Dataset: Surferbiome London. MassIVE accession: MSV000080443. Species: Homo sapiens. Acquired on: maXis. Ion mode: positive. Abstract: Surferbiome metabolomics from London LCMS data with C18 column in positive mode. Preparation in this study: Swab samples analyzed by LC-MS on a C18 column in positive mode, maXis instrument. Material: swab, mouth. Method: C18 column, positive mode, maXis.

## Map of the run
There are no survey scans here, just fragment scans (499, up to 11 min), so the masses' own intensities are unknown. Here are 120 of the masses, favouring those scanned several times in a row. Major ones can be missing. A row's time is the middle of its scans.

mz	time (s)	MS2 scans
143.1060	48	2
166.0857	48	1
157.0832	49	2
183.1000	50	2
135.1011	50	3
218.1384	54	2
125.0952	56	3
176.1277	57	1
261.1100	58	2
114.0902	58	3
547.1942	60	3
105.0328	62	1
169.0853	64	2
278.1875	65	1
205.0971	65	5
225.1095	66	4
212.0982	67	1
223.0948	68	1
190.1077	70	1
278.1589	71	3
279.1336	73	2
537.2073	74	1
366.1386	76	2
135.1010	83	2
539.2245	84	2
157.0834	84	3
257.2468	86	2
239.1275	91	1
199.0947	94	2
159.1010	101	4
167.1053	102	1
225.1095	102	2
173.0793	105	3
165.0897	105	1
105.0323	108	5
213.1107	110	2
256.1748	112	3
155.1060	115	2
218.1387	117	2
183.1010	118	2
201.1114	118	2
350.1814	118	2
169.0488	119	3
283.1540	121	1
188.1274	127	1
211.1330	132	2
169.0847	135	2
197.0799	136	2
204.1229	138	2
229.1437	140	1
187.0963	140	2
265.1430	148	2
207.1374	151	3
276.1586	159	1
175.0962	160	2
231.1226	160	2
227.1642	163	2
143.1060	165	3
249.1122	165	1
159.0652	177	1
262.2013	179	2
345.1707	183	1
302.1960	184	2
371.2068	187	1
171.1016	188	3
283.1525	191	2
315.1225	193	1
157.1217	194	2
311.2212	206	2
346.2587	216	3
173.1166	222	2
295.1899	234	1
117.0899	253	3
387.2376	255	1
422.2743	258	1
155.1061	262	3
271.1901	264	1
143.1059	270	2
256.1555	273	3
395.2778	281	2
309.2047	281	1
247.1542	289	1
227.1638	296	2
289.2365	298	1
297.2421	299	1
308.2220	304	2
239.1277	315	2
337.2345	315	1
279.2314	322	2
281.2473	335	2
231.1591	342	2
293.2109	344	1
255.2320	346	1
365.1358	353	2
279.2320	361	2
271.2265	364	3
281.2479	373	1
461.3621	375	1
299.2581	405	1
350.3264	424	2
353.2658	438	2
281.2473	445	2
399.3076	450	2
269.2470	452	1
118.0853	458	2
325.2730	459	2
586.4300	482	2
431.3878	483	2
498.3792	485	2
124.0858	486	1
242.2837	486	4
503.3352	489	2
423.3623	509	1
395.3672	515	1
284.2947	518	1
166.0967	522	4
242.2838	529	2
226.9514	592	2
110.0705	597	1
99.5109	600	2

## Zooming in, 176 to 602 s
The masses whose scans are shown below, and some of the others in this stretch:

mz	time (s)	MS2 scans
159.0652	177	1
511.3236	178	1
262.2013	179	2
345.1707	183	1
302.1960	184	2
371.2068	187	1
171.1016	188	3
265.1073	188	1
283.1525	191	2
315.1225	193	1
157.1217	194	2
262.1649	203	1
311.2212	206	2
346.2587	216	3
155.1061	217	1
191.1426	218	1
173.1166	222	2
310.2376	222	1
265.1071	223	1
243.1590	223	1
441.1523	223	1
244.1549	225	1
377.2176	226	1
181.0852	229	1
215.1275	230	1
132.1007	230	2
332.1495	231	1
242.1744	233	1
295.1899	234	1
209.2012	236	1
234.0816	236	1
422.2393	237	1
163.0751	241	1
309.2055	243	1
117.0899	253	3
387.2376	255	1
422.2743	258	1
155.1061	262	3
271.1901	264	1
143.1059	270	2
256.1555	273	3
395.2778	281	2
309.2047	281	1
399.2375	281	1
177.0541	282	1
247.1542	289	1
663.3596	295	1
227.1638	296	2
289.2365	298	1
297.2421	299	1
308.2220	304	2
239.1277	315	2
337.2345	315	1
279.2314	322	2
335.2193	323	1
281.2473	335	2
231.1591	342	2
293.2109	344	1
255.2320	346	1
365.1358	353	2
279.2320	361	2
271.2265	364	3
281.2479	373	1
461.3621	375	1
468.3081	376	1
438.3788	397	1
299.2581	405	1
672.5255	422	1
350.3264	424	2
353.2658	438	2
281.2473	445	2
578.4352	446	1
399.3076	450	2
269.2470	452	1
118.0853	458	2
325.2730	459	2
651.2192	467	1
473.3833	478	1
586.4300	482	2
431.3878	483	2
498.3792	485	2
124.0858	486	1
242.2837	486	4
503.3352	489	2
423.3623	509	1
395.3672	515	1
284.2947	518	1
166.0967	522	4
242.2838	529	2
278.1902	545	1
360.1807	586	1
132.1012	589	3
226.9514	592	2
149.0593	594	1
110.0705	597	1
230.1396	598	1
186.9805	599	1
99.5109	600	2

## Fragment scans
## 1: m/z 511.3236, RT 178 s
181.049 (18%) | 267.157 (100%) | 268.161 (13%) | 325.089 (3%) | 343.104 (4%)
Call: The ion is C26H48NaO8+.
Peaks:
  181.049: C9H9O4+
  267.157: C15H23O4+

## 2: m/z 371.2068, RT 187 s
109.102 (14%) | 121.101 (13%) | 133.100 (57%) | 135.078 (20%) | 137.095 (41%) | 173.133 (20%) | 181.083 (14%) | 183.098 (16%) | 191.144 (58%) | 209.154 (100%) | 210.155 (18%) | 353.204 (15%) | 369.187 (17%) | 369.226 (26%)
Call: The ion is C19H31O7+.
Peaks:
  109.102: C8H13+
  121.101: C9H13+
  133.100: C10H13+
  137.095: C9H13O+
  209.154: C13H21O2+

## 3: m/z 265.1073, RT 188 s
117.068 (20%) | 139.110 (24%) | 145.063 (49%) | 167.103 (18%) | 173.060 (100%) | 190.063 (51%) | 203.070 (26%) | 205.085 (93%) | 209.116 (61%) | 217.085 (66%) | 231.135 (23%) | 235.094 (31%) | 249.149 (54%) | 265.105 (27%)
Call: The ion is C14H17O5+.
Peaks:
  145.063: C10H9O+
  173.060: C11H9O2+ (C3H8O3 lost)
  190.063: C11H10O3+•
  203.070: C12H11O3+ (C2H6O2 lost)
  205.085: C12H13O3+ (C2H4O2 lost)
  209.116: C12H17O3+ (C2O2 lost)
  217.085: C13H13O3+ (CH4O2 lost)
  235.094: C13H15O4+ (CH2O lost)
  265.105: C14H17O5+ precursor

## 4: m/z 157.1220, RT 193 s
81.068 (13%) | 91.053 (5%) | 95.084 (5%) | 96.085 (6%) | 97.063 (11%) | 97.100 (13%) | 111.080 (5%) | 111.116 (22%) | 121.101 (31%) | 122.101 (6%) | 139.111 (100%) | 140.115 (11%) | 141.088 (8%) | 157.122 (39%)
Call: C9H17O2+; most likely C9H16O2 as [M+H]+. No structure assigned. A better scan would help confirm this.
Peaks:
  91.053: C7H7+
  97.100: C7H13+ (C2H4O2 lost)
  111.080: C7H11O+ (C2H6O lost)
  111.116: C8H15+ (CH2O2 lost)
  121.101: C9H13+ (2 H2O lost)
  139.111: C9H15O+ (H2O lost)
  157.122: C9H17O2+ precursor
Candidates for C9H16O2 [M+H]+, with the chance of each:
  Delta-nonalactone, CCCCC1CCCC(=O)O1, p=20%
  -Nonanolactone, CCCCCC1CCC(=O)O1, p=9%
  3-Methyl-4-octanolide, CCCCC1OC(=O)CC1C, p=5%
  not listed, p=66%

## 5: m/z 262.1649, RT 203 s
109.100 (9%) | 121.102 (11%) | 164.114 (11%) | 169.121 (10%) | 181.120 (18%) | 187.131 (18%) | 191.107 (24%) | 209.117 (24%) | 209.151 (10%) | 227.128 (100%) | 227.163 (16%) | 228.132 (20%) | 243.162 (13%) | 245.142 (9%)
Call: The ion is C12H24NO5+.
Peaks:
  109.100: C8H13+
  169.121: C10H17O2+ (C2H7NO3 lost)
  187.131: C10H19O3+ (C2H5NO2 lost)
  191.107: C12H15O2+
  209.117: C12H17O3+ (2 H2O + NH3 lost)
  227.128: C12H19O4+ (H2O + NH3 lost)

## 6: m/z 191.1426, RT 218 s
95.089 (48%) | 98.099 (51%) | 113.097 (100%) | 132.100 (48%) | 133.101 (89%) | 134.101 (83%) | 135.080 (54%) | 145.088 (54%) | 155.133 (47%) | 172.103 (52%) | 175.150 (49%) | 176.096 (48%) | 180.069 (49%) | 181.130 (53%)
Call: Best ion formula, uncertain: C13H19O+. A better scan would help confirm this. Much of the strong signal is not assigned to this ion.

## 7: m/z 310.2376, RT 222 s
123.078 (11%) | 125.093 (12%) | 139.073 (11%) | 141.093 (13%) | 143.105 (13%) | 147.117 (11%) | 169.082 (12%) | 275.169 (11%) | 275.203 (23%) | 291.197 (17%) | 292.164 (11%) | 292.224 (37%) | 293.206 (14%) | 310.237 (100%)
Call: Best ion formula, uncertain: C18H32NO3+.

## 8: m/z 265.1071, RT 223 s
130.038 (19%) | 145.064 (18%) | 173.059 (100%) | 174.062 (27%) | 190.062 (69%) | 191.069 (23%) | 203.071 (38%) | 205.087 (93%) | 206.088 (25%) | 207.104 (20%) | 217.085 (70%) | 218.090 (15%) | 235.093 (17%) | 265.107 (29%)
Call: The ion is C14H17O5+. A better scan would help confirm this.

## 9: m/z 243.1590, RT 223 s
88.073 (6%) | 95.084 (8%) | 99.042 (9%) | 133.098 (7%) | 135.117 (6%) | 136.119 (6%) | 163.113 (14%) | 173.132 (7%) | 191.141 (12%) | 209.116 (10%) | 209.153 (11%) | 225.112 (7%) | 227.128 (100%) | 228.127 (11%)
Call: Best ion formula, uncertain: C13H23O4+.
Peaks:
  135.117: C10H15+
  209.116: C12H17O3+
  227.128: C12H19O4+ (CH4 lost)

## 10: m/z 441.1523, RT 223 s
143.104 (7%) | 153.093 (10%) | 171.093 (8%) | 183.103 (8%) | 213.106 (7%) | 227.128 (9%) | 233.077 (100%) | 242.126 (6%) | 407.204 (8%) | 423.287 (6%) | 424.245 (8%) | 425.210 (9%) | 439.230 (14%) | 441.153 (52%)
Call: Best ion formula, uncertain: C22H26NaO8+.
Peaks:
  227.128: C12H19O4+
  233.077: C11H14NaO4+
  441.153: C22H26NaO8+ precursor

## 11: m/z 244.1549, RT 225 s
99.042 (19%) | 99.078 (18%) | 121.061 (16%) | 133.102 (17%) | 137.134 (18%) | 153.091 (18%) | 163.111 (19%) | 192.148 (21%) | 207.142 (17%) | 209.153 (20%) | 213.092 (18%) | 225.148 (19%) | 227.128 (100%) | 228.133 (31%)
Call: The ion is C12H22NO4+.

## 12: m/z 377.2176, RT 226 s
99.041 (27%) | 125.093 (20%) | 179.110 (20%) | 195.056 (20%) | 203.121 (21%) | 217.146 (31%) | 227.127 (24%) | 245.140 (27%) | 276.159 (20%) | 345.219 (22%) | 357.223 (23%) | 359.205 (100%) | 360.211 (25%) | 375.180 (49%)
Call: Precursor loses H2O to 359.205. Formula: undetermined. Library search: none.

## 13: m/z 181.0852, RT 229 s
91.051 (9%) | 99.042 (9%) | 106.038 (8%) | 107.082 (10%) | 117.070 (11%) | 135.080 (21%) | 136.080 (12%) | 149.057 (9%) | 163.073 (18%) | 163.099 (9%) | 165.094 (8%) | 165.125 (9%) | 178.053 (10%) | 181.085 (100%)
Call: Best ion formula, uncertain: C10H13O3+.

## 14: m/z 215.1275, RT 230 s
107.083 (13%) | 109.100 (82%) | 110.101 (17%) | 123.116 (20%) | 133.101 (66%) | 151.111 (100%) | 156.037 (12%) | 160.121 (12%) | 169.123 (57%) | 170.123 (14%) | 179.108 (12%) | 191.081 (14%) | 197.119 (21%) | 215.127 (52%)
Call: C11H19O4+; most likely C11H18O4 as [M+H]+. No structure assigned.
Peaks:
  109.100: C8H13+
  123.116: C9H15+ (C2H4O4 lost)
  133.101: C10H13+
  151.111: C10H15O+ (CH2O2 + H2O lost)
  169.123: C10H17O2+ (CH2O2 lost)
  215.127: C11H19O4+ precursor

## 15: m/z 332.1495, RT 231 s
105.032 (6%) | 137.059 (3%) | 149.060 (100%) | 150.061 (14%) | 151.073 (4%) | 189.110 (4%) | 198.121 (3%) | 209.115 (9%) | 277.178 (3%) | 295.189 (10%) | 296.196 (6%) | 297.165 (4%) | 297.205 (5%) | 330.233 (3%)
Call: Best ion formula, uncertain: C18H22NO5+.
Peaks:
  105.032: C7H5O+
  149.060: C9H9O2+

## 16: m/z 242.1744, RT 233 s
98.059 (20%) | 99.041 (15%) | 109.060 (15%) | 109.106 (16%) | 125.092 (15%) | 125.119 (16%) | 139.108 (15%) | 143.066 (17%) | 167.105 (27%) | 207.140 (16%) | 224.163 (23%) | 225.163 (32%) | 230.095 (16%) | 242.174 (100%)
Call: Best ion formula, uncertain: C13H24NO3+. A better scan would help confirm this. Much of the strong signal is not assigned to this ion.

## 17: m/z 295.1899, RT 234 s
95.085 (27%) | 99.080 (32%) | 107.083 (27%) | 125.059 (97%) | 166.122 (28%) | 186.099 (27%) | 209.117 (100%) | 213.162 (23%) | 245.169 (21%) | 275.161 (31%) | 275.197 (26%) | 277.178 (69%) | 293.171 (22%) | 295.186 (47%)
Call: Best ion formula, uncertain: C17H27O4+.

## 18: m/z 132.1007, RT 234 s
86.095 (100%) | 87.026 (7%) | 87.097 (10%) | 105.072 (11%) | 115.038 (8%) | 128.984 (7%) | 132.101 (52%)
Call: Precursor loses CH2O2 to 86.095. By mass alone: 86.095 C5H12N+. Commonly read as 86.095 (leucine or isoleucine immonium), though other structures fit. Formula: undetermined. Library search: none.

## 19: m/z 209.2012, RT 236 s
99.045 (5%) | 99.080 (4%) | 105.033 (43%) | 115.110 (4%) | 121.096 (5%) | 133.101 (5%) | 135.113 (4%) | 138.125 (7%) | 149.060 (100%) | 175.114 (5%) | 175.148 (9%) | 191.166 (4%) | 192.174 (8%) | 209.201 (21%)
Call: Best ion formula, uncertain: C13H25N2+. The call may need more than this one scan. Much of the strong signal is not assigned to this ion.

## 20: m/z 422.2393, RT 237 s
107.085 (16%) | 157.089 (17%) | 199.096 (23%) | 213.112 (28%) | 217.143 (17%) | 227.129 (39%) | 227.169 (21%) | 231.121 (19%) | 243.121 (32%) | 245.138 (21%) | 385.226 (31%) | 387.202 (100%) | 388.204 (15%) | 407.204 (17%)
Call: Best ion formula, uncertain: C19H36NO9+. Another ion of the same compound would help confirm this.

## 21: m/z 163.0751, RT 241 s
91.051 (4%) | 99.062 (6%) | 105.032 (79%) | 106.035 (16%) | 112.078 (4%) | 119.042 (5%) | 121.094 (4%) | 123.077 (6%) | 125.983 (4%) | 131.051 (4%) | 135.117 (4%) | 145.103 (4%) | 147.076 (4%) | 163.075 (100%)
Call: The ion is C10H11O2+. A better scan would help confirm this.

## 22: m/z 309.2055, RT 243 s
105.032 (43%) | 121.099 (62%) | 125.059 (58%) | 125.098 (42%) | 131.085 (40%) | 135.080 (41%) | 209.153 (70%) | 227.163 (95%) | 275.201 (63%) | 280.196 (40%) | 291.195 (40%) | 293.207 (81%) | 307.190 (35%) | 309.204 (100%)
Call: Best ion formula, uncertain: C18H29O4+. Much of the strong signal is not assigned to this ion.

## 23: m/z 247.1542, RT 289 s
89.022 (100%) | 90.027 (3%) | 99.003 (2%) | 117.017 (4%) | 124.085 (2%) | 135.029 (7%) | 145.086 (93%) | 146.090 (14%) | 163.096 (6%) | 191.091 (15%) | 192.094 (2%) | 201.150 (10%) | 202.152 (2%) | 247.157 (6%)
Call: C12H23O5+; most likely C12H22O5 as [M+H]+. No structure assigned.
Peaks:
  89.022: C3H5O3+
  117.017: C4H5O4+
  135.029: C4H7O5+
  145.086: C7H13O3+
  163.096: C7H15O4+ (C5H8O lost)
  191.091: C8H15O5+ (C4H8 lost)
Candidates for C12H22O5 [M+H]+, with the chance of each:
  dibutyl (s)-malate, CCCCOC(=O)CC(O)C(=O)OCCCC, p=19%
  butyl 2-(2-butoxy-2-oxoethoxy)acetate, CCCCOC(=O)COCC(=O)OCCCC, p=6%
  not listed, p=75%

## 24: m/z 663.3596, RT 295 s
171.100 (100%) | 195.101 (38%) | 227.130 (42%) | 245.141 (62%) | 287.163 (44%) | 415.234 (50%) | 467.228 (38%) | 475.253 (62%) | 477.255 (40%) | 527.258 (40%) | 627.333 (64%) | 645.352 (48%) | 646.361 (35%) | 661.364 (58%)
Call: Formula C31H47FN8O7 ([M+H]+), rings plus double bonds: 12. No structure assigned.
Peaks:
  227.130: C10H16FN4O+
  627.333: C31H45N7O7+•
  645.352: C31H46FN8O6+ (H2O lost)
  646.361: C31H47FN8O6+•

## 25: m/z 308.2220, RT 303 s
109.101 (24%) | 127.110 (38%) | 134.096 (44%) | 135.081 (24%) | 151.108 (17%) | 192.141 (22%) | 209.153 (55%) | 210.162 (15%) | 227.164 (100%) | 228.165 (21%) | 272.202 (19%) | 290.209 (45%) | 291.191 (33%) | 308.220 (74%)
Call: The ion is C18H30NO3+.
Peaks:
  109.101: C8H13+
  127.110: C8H15O+
  134.096: C9H12N+
  209.153: C13H21O2+ (C5H9NO lost)
  227.164: C13H23O3+ (C5H7N lost)
  290.209: C18H28NO2+ (H2O lost)
  308.220: C18H30NO3+ precursor

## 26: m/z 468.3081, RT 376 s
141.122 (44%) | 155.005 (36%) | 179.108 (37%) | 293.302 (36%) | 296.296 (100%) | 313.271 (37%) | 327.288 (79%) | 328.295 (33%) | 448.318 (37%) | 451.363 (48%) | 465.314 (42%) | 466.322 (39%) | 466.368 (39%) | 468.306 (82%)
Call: Level 3: LPE 17:0 | C22H46NO7P | [M+H]+.
Peaks:
  313.271: C19H37O3+
  327.288: C20H39O3+
  468.306: C22H47NO7P+ precursor

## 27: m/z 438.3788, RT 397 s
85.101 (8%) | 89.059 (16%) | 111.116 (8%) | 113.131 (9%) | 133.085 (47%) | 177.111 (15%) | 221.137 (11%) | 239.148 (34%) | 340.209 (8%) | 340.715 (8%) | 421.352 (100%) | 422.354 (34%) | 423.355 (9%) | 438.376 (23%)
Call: C23H52NO6+; most likely C23H48O6 as [M+NH4]+. No structure assigned. Class: Organooxygen compounds.
Peaks:
  85.101: C6H13+
  111.116: C8H15+
  113.131: C8H17+
  239.148: C10H23O6+
  421.352: C23H49O6+ (NH3 lost)
  438.376: C23H52NO6+ precursor
Candidates for C23H48O6 [M+NH4]+, with the chance of each:
  2-[2-[2-[2-(2-tridecoxyethoxy)ethoxy]ethoxy]ethoxy]ethanol, CCCCCCCCCCCCCOCCOCCOCCOCCOCCO, p=36%
  CCCCCCCCCCC(C)COCCOCCOCCOCCOCCO (in silico), p=3%
  not listed, p=61%

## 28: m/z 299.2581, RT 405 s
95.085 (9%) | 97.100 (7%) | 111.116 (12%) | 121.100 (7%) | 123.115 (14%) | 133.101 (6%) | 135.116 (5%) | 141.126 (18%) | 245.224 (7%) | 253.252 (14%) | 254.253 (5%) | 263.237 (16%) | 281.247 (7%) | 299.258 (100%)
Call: The ion is C18H35O3+.
Peaks:
  95.085: C7H11+
  97.100: C7H13+
  111.116: C8H15+
  121.100: C9H13+
  133.101: C10H13+
  135.116: C10H15+
  141.126: C9H17O+
  245.224: C18H29+ (3 H2O lost)
  253.252: C17H33O+ (CH2O2 lost)
  263.237: C18H31O+ (2 H2O lost)
  281.247: C18H33O2+ (H2O lost)
  299.258: C18H35O3+ precursor

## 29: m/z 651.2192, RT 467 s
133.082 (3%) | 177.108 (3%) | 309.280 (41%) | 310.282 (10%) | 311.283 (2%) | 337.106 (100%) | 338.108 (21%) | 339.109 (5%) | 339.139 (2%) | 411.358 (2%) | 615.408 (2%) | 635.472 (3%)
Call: The ion is C36H36NaO10+.
Peaks:
  337.106: C20H17O5+

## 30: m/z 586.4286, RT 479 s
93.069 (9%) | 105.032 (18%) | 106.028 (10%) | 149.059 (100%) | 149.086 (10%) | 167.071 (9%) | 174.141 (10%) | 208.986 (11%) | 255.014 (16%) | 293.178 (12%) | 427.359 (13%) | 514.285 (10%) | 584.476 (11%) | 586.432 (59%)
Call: By mass alone: 93.069 C7H9+. Formula: undetermined. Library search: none.

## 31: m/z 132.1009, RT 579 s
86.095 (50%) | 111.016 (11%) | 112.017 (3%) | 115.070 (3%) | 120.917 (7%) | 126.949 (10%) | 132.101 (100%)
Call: Precursor loses CH2O2 to 86.095. By mass alone: 86.095 C5H12N+. Commonly read as 86.095 (leucine or isoleucine immonium), though other structures fit. Formula: undetermined. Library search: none.

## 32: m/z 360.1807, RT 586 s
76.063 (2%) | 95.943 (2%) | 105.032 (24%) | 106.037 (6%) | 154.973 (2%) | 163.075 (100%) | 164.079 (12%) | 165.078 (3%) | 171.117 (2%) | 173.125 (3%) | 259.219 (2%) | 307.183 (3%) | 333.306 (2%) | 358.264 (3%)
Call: The ion is C20H26NO5+. A better scan would help confirm this.
Peaks:
  105.032: C7H5O+
  163.075: C10H11O2+

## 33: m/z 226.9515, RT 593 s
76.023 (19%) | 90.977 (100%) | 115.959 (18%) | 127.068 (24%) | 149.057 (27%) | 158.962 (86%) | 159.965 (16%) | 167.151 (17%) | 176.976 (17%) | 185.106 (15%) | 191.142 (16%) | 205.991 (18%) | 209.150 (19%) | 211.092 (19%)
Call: Reads as salt cluster ion. A better scan would help confirm this.

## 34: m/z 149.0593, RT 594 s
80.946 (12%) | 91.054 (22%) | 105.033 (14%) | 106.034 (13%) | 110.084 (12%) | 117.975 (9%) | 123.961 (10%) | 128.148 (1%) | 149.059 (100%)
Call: Best ion formula, uncertain: C9H9O2+. A better scan would help confirm this.

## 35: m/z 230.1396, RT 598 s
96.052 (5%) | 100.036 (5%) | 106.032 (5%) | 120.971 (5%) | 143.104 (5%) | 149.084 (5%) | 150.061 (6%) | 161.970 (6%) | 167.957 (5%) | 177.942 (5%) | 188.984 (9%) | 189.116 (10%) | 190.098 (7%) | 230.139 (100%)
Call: Best ion formula, uncertain: C12H16N5+. The call may need more than this one scan.

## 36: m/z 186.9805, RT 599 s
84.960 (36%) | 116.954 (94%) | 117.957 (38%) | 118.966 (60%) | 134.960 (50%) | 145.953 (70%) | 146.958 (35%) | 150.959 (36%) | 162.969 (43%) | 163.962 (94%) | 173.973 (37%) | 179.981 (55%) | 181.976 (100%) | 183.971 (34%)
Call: Reads as inorganic or metal-containing ion.

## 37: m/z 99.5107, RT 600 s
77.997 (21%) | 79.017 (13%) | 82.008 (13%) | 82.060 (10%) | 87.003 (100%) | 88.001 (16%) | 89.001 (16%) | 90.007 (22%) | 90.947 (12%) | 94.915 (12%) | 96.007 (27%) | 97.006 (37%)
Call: Formula: undetermined. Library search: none.

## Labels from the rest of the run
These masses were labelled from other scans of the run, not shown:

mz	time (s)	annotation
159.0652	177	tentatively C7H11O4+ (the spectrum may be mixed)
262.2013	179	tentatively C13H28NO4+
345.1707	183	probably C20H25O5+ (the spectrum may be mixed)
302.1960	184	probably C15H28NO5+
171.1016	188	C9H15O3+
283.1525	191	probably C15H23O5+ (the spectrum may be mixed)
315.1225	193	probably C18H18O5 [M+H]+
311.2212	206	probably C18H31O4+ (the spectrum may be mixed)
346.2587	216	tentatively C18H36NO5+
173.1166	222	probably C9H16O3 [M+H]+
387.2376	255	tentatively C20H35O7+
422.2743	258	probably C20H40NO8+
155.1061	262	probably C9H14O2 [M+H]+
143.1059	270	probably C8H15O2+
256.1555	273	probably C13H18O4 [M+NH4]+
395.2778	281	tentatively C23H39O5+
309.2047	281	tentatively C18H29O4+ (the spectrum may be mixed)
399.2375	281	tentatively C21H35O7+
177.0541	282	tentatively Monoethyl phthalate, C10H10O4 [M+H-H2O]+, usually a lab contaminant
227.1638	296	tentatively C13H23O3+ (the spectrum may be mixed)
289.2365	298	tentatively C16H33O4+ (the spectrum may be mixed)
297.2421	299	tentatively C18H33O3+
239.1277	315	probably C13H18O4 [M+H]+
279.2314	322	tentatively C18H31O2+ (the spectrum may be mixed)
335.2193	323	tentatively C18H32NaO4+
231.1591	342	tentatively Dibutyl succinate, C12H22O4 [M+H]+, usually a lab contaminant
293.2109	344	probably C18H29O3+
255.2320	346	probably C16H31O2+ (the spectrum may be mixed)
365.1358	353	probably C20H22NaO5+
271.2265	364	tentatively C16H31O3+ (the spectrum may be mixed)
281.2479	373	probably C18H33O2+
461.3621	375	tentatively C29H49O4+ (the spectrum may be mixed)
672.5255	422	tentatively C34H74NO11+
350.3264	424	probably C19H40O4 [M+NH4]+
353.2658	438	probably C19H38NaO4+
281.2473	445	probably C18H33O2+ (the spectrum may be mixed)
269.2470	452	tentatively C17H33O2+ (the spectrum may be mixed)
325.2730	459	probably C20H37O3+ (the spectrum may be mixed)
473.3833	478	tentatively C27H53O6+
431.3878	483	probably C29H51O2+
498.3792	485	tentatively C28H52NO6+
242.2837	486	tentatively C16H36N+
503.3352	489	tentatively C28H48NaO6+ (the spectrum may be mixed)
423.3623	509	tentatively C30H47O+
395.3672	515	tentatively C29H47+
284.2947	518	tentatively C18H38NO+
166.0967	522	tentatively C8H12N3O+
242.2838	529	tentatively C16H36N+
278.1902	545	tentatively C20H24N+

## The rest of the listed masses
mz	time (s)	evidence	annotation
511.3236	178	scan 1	C26H48NaO8+
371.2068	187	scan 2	C19H31O7+
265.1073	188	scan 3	C14H17O5+
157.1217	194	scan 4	probably C9H16O2 [M+H]+
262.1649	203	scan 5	C12H24NO5+
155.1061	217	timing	probably [M+H-H2O]+ of the molecule that gives 173.1166 (C9H16O3)
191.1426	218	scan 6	tentatively C13H19O+ (the spectrum may be mixed)
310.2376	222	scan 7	tentatively C18H32NO3+
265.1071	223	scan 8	probably C14H17O5+
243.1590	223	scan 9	tentatively C13H23O4+
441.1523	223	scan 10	tentatively C22H26NaO8+
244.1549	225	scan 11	probably C12H22NO4+
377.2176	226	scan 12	unknown
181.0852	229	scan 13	tentatively C10H13O3+
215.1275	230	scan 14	probably C11H18O4 [M+H]+
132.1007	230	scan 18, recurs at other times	unknown (perhaps background, or a peak's tail)
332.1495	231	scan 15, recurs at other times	tentatively C18H22NO5+ (perhaps background, or a peak's tail)
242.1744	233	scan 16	tentatively C13H24NO3+ (the spectrum may be mixed)
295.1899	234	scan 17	tentatively C17H27O4+
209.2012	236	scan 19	tentatively C13H25N2+ (the spectrum may be mixed)
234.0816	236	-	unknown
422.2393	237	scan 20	tentatively C19H36NO9+
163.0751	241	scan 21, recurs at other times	probably C10H11O2+ (perhaps background, or a peak's tail)
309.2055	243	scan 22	tentatively C18H29O4+ (the spectrum may be mixed)
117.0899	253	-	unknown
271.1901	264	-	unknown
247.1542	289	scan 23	probably C12H22O5 [M+H]+
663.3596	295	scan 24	probably C31H47FN8O7 [M+H]+
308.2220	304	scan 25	C18H30NO3+
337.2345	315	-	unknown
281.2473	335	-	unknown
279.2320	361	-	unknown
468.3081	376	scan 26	LPE 17:0, C22H46NO7P [M+H]+
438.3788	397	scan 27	probably C23H48O6 [M+NH4]+
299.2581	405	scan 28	C18H35O3+
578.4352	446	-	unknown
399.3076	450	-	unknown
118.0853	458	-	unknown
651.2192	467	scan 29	C36H36NaO10+
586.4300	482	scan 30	unknown
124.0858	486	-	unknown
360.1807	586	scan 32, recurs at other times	probably C20H26NO5+ (perhaps background, or a peak's tail)
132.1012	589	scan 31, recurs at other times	unknown (perhaps background, or a peak's tail)
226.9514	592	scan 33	probably a salt cluster ion
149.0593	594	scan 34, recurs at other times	tentatively C9H9O2+ (perhaps background, or a peak's tail)
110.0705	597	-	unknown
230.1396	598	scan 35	tentatively C12H16N5+
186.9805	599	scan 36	probably an inorganic or metal-containing ion
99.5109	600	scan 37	unknown

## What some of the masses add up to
- At 222 s, 2 masses probably come from one molecule, C9H16O3: 173.1166 [M+H]+ and 155.1061 [M+H-H2O]+.